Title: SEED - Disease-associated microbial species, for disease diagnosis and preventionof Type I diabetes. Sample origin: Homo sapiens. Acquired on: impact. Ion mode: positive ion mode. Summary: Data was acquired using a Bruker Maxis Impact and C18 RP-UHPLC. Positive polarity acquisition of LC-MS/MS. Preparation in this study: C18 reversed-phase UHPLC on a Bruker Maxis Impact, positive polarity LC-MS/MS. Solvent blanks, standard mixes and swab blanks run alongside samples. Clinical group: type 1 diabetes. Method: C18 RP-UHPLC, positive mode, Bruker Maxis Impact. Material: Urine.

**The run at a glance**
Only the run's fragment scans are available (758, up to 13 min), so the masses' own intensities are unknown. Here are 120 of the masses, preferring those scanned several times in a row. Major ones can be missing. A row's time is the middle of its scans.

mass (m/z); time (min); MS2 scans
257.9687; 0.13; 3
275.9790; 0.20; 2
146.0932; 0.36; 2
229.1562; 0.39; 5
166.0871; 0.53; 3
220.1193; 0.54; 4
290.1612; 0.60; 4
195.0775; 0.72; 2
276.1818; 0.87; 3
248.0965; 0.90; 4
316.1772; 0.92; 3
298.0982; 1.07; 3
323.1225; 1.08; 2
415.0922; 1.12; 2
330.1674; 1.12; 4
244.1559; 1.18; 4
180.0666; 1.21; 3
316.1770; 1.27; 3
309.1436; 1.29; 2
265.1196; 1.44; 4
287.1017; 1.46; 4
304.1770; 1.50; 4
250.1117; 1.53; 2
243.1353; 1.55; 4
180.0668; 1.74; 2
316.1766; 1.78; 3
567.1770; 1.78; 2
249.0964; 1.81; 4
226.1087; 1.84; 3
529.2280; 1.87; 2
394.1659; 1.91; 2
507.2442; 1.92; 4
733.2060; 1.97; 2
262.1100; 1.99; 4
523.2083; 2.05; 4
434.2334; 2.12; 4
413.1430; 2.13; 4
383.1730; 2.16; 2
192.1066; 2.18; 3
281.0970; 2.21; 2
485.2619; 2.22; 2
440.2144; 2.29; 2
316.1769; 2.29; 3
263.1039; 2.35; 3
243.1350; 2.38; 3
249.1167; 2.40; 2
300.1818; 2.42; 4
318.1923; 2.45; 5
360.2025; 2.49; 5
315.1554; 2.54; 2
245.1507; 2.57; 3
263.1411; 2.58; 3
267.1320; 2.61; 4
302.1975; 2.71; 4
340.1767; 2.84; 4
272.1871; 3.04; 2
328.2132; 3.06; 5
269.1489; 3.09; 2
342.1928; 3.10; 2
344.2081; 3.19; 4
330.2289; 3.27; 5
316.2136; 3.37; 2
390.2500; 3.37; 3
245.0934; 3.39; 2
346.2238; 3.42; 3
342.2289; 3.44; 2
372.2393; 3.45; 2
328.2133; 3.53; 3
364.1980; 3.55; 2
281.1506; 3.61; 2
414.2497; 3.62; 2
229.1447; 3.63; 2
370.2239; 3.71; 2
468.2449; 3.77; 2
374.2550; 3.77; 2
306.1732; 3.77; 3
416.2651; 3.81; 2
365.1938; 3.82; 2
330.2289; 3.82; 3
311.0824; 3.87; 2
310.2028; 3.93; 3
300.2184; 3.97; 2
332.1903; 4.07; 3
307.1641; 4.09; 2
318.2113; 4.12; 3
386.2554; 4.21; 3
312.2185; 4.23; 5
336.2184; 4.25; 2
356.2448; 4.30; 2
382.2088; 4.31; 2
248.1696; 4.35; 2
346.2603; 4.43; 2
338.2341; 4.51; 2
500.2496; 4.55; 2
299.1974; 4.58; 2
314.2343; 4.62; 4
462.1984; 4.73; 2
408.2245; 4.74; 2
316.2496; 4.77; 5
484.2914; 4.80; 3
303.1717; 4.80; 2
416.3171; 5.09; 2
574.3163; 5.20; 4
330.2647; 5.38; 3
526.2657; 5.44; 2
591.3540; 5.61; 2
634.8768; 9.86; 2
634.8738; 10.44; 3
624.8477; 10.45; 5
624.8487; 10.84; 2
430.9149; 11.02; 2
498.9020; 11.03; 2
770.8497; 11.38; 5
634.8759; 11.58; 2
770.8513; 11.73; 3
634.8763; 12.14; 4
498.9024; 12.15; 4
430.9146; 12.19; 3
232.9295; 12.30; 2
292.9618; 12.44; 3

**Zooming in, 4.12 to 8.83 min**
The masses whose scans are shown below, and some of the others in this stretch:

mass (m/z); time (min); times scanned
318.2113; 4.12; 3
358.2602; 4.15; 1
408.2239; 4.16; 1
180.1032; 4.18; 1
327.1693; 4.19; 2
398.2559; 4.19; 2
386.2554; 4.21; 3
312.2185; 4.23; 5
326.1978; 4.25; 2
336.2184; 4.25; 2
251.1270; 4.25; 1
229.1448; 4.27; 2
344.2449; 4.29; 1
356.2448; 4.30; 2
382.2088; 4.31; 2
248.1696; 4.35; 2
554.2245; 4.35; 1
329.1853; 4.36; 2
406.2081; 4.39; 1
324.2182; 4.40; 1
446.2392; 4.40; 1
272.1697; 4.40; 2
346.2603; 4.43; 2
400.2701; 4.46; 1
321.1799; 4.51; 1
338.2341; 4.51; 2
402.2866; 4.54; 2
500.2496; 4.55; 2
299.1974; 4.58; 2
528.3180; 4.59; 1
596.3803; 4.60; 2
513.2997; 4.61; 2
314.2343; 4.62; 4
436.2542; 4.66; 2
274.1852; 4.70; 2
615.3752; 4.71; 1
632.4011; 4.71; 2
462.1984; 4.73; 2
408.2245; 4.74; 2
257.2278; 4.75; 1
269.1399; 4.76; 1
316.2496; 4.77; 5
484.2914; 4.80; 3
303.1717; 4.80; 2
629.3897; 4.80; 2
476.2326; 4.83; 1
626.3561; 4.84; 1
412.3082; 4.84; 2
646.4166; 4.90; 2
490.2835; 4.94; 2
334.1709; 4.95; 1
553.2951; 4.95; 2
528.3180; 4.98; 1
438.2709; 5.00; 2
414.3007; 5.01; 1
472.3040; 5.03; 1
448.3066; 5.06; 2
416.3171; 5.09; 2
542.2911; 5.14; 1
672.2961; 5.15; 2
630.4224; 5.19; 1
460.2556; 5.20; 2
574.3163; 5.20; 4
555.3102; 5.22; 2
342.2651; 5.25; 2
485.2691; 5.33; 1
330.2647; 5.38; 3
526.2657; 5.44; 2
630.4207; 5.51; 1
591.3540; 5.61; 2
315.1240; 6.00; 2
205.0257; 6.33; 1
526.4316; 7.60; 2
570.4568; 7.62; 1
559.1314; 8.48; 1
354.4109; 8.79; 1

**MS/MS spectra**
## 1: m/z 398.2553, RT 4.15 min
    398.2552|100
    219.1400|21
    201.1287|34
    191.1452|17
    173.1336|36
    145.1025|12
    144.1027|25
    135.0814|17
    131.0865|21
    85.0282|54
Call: [M+H]+ of CAR 14:3;O2, C21H35NO6 (rule-based lipid annotation).

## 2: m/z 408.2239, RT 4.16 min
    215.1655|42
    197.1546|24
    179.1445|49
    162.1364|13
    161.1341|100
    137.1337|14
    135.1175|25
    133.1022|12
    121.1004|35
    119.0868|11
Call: Fragments: 215.1655 C12H23O3+, 197.1546 C12H21O2+, 179.1445 C12H19O+, 135.1175 C10H15+. C18H34NO9+; most likely C18H30O9 as [M+NH4]+. No structure assigned. Estimated probability 0.93.

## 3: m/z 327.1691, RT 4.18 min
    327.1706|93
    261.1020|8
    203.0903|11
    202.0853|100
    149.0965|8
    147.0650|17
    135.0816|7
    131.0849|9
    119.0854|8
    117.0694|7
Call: Ion formula probably C17H24N2NaO3+. Estimated probability 0.57.

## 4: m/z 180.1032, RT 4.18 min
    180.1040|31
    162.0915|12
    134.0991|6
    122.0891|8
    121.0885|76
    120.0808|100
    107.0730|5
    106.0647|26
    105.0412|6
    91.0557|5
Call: C10H14NO2+; most likely C10H13NO2 as [M+H]+. No structure assigned. Estimated probability 0.81. Likely class: Pyridines and derivatives.

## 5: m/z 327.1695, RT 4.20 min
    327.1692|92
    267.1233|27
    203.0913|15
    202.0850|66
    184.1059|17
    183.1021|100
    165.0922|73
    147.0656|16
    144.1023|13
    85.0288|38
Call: Low-mass fragments fit 165.0922 C10H13O2+, 85.0288 C4H5O2+. No formula scored well. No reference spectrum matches.

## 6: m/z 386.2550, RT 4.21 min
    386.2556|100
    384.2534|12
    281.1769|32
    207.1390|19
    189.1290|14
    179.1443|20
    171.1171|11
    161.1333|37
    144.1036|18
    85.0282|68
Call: Assigned product ions: 161.1333 C12H17+, 85.0282 C4H5O2+. Level 3: CAR 13:2;O2 | C20H35NO6 | [M+H]+.

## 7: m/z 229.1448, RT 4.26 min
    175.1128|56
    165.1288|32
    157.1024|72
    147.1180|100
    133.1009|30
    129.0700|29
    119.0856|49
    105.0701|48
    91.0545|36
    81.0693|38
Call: Tentative: FA 12:2;O2 (C12H20O4, [M+H]+). Only the carbons, unsaturation and extra oxygens of the chain are known. Compound class: fatty acid.

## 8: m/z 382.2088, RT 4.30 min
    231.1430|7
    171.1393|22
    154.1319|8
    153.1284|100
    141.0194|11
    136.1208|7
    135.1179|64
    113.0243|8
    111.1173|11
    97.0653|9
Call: C16H32NO9+; most likely C16H28O9 as [M+NH4]+. No structure assigned. Estimated probability 0.98.

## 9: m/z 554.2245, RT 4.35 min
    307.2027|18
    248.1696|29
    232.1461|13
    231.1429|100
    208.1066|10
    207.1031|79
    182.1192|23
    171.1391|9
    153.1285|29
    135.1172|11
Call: Low-mass fragments fit 171.1391 C10H19O2+, 153.1285 C10H17O+, 135.1172 C10H15+. No formula scored well. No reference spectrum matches.

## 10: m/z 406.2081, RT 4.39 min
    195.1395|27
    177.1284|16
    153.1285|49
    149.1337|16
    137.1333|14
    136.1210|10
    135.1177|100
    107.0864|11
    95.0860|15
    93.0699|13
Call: The ion is C18H32NO9+. Estimated probability 1.00.

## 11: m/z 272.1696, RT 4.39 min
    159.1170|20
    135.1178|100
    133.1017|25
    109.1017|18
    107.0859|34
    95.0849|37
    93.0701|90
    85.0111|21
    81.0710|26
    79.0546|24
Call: Low-mass fragments fit 135.1178 C10H15+, 107.0859 C8H11+, 93.0701 C7H9+, 81.0710 C6H9+, 79.0546 C6H7+. No formula scored well. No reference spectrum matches.

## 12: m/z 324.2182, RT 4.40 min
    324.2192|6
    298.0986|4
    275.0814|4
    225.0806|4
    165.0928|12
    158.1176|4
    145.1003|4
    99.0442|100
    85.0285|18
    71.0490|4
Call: The ion is C18H30NO4+. Estimated probability 0.99.

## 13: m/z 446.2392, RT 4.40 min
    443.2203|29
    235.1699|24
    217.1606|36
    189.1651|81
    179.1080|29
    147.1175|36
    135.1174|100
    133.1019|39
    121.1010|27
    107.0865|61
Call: C21H36NO9+; most likely C21H32O9 as [M+NH4]+. No structure assigned. Estimated probability 0.94. Likely class: Prenol lipids.

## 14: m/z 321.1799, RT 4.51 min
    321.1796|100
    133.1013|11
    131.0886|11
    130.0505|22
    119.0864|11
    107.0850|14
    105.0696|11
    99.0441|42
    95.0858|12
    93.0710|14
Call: C15H26N2NaO4+; most likely C15H26N2O4 as [M+Na]+. No structure assigned. Another ion of the same compound would help confirm this. Estimated probability 0.75.

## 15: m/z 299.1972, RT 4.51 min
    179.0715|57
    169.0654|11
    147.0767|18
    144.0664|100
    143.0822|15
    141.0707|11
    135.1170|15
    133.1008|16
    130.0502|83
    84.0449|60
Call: Comes out with scan 14, and the two masses fit one molecule, C15H26N2O4, as [M+Na]+ there and [M+H]+ here. The ion is then C15H27N2O4+.

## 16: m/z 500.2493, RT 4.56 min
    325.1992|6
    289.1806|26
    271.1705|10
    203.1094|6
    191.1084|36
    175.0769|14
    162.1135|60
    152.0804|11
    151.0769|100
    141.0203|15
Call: Ion formula probably C24H38NO10+. This scan alone may not settle the call.

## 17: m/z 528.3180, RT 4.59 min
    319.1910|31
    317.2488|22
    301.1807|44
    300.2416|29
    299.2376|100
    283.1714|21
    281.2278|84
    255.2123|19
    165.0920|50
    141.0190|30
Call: C27H46NO9+; most likely C27H42O9 as [M+NH4]+. No structure assigned. Estimated probability 0.92. Likely class: Steroids and steroid derivatives.
Structure candidates for C27H42O9 [M+NH4]+, most likely first: 17alpha-hydroxypregnanolone glucuronide, CC(=O)C1(O)CCC2C3CCC4CC(OC5OC(C(=O)O)C(O)C(O)C5O)CCC4(C)C3CCC21C, p=0.23; not listed, p=0.77

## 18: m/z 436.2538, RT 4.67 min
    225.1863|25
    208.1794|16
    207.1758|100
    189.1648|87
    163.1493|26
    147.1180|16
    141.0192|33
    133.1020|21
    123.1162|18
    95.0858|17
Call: Fragment formulas: 207.1758 C14H23O+, 189.1648 C14H21+, 141.0192 C6H5O4+. C20H38NO9+; most likely C20H34O9 as [M+NH4]+. No structure assigned. Estimated probability 0.92.

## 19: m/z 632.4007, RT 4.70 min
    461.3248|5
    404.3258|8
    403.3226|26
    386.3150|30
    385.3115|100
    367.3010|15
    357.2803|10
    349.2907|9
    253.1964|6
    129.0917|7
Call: C32H58NO11+; most likely C32H54O11 as [M+NH4]+. No structure assigned. Some main peaks are unassigned, so the spectrum may be mixed.

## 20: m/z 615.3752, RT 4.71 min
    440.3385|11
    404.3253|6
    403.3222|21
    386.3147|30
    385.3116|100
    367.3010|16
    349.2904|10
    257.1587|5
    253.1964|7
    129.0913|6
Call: Appears at about the same time as scan 19, and together they fit one molecule, C32H54O11, as [M+NH4]+ there and [M+H]+ here. So this ion is probably C32H55O11+.

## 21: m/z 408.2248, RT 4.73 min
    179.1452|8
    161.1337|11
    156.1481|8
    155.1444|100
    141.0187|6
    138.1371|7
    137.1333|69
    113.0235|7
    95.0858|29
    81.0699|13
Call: C18H34NO9+; most likely C18H30O9 as [M+NH4]+. No structure assigned. Estimated probability 0.81.

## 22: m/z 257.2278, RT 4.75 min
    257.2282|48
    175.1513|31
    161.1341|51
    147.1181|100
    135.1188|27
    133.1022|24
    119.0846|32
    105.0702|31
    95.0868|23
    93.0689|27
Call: Ion formula probably C19H29+. This spectrum alone may not be enough to confirm it. Estimated probability 0.62.

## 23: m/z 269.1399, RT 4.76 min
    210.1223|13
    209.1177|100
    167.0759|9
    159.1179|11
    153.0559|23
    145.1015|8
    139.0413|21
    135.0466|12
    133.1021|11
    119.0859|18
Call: The ion is C14H21O5+. Another ion of the same compound would help confirm this. Estimated probability 0.94.

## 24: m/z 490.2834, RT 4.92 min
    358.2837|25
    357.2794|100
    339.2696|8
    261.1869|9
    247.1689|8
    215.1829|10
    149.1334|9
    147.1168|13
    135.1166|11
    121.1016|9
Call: The ion is C24H44NO7S+.

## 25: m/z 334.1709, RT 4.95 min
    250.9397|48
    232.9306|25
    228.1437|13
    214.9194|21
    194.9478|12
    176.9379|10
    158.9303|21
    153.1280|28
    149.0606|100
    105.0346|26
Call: No formula scored well. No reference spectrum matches.

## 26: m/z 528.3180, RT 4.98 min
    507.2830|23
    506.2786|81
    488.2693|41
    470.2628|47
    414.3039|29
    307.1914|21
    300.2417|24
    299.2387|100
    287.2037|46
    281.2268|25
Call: The ion is C27H46NO9+. This scan alone may not settle the call.

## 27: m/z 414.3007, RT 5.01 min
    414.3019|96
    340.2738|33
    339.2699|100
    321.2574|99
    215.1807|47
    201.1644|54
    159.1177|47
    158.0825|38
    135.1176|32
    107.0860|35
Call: Ion formula probably C26H40NO3+. Estimated probability 0.77.

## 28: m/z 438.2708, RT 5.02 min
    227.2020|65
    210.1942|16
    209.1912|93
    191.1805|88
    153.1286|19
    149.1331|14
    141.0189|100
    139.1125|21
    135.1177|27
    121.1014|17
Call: C20H40NO9+; most likely C20H36O9 as [M+NH4]+. No structure assigned. Estimated probability 0.97. Likely class: Fatty Acyls.

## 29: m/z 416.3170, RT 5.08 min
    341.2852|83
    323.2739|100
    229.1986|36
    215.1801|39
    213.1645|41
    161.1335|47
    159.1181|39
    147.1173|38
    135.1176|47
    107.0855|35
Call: The ion is C26H42NO3+. Estimated probability 1.00. Likely class: Steroids and steroid derivatives.

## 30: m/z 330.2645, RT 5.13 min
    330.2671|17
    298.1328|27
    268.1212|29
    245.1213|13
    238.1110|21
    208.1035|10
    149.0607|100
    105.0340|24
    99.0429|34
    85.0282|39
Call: The ion is C18H36NO4+. Estimated probability 0.96. Likely class: Fatty Acyls. This scan alone may not settle the call.

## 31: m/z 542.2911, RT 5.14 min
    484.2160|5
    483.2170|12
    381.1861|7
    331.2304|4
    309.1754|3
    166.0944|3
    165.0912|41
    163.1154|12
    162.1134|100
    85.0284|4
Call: Mass differences fit C3H9N to 483.2170. Low-mass fragments fit 162.1134 C7H16NO3+. No formula scored well. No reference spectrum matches.

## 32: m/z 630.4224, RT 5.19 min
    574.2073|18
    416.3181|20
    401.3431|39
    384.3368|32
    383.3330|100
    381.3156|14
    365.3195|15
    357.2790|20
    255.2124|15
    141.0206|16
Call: Ion formula probably C33H60NO10+. This scan alone may not settle the call.

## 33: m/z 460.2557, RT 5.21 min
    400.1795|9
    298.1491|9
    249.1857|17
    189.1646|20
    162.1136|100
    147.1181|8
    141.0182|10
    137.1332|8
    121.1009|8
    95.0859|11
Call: Low-mass fragments fit 162.1136 C7H16NO3+, 147.1181 C11H15+, 137.1332 C10H17+, 121.1009 C9H13+, 95.0859 C7H11+. No formula scored well. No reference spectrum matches.

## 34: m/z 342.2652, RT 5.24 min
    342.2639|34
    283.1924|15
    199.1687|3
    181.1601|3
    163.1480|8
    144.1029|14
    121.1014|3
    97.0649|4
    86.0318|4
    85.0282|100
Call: acylcarnitine; CAR 12:1; C19H35NO4; [M+H]+.

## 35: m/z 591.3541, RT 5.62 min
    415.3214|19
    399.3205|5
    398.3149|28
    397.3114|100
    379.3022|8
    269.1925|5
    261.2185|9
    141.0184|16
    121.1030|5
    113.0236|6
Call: Mass differences fit C6H8O6 to 415.3214. Ion formula probably C33H51O9+. Estimated probability 0.72. Likely class: Steroids and steroid derivatives.

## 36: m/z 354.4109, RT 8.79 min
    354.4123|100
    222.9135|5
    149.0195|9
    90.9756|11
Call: Ion formula probably C24H52N+.

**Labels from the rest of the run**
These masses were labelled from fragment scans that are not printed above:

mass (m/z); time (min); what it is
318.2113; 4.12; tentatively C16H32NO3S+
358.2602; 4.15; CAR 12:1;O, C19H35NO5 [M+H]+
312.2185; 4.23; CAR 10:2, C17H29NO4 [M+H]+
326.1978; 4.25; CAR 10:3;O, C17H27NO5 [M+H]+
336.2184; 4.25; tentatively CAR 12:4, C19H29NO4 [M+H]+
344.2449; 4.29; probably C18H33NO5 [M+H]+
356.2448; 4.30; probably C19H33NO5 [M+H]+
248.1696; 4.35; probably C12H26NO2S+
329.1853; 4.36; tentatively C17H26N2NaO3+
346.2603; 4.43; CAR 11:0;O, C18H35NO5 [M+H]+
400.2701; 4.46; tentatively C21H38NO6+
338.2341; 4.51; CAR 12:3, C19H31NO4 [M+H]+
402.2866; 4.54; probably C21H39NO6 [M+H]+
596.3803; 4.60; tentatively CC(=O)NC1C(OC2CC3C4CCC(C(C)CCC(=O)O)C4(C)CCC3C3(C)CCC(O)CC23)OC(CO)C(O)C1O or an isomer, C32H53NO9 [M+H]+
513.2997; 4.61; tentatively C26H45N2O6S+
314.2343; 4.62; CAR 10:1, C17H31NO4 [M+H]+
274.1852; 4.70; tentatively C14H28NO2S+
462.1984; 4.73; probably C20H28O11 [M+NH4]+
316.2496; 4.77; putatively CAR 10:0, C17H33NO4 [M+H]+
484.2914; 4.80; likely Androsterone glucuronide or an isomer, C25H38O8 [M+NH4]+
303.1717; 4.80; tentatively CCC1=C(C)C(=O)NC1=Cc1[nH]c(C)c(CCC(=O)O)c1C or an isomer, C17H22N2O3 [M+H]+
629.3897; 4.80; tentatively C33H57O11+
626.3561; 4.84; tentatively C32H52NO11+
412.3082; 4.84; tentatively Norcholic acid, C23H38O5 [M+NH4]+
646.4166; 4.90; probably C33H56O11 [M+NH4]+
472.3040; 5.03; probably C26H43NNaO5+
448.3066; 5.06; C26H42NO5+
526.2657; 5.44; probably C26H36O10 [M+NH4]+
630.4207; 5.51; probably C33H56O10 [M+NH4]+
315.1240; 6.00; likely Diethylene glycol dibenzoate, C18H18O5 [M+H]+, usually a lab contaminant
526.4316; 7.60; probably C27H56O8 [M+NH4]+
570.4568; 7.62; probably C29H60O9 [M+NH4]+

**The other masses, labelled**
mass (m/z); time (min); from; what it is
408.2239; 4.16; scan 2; probably C18H30O9 [M+NH4]+
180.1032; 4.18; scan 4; probably C10H13NO2 [M+H]+
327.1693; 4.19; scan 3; tentatively C17H24N2NaO3+
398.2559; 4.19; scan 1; CAR 14:3;O2, C21H35NO6 [M+H]+
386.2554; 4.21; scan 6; CAR 13:2;O2, C20H35NO6 [M+H]+
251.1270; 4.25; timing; probably [M+Na]+ of the molecule that gives 229.1448 (tentatively FA 12:2;O2 or an isomer)
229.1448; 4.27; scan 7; tentatively FA 12:2;O2 or an isomer, C12H20O4 [M+H]+
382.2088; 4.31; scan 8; probably C16H28O9 [M+NH4]+
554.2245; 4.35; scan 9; unknown
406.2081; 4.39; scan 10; C18H32NO9+
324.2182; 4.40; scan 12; C18H30NO4+
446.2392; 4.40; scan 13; probably C21H32O9 [M+NH4]+
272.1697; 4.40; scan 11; unknown
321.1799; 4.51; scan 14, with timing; probably [M+Na]+ of the molecule that gives 299.1974 (C15H26N2O4)
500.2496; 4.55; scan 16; tentatively C24H38NO10+
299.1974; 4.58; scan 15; probably C15H26N2O4 [M+H]+
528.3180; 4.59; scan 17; probably C27H42O9 [M+NH4]+
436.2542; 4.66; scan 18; probably C20H34O9 [M+NH4]+
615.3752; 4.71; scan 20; probably C32H54O11 [M+H]+
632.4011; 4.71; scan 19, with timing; probably [M+NH4]+ of the molecule that gives 615.3752 (C32H54O11)
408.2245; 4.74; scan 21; probably C18H30O9 [M+NH4]+
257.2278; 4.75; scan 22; tentatively C19H29+
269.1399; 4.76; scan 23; probably C14H21O5+
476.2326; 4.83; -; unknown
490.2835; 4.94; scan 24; probably C24H44NO7S+
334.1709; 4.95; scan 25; unknown
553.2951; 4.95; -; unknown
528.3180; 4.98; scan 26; probably C27H46NO9+
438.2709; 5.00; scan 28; probably C20H36O9 [M+NH4]+
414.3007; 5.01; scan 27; tentatively C26H40NO3+
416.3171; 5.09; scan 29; C26H42NO3+
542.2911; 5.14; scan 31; unknown
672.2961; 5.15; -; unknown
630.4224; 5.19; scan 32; tentatively C33H60NO10+
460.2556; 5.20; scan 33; unknown
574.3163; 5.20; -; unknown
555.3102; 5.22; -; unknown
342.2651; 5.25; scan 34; CAR 12:1, C19H35NO4 [M+H]+
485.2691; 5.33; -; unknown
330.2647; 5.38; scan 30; probably C18H36NO4+
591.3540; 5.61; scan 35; tentatively C33H51O9+
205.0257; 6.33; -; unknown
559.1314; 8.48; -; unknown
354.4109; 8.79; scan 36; tentatively C24H52N+

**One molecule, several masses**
- At 4.27 min, 2 masses probably come from one molecule, tentatively FA 12:2;O2 or an isomer (C12H20O4): 229.1448 [M+H]+ and 251.1270 [M+Na]+.
- At 4.58 min, 2 masses probably come from one molecule, C15H26N2O4: 299.1974 [M+H]+ and 321.1799 [M+Na]+.
- At 4.71 min, 2 masses probably come from one molecule, C32H54O11: 615.3752 [M+H]+ and 632.4011 [M+NH4]+.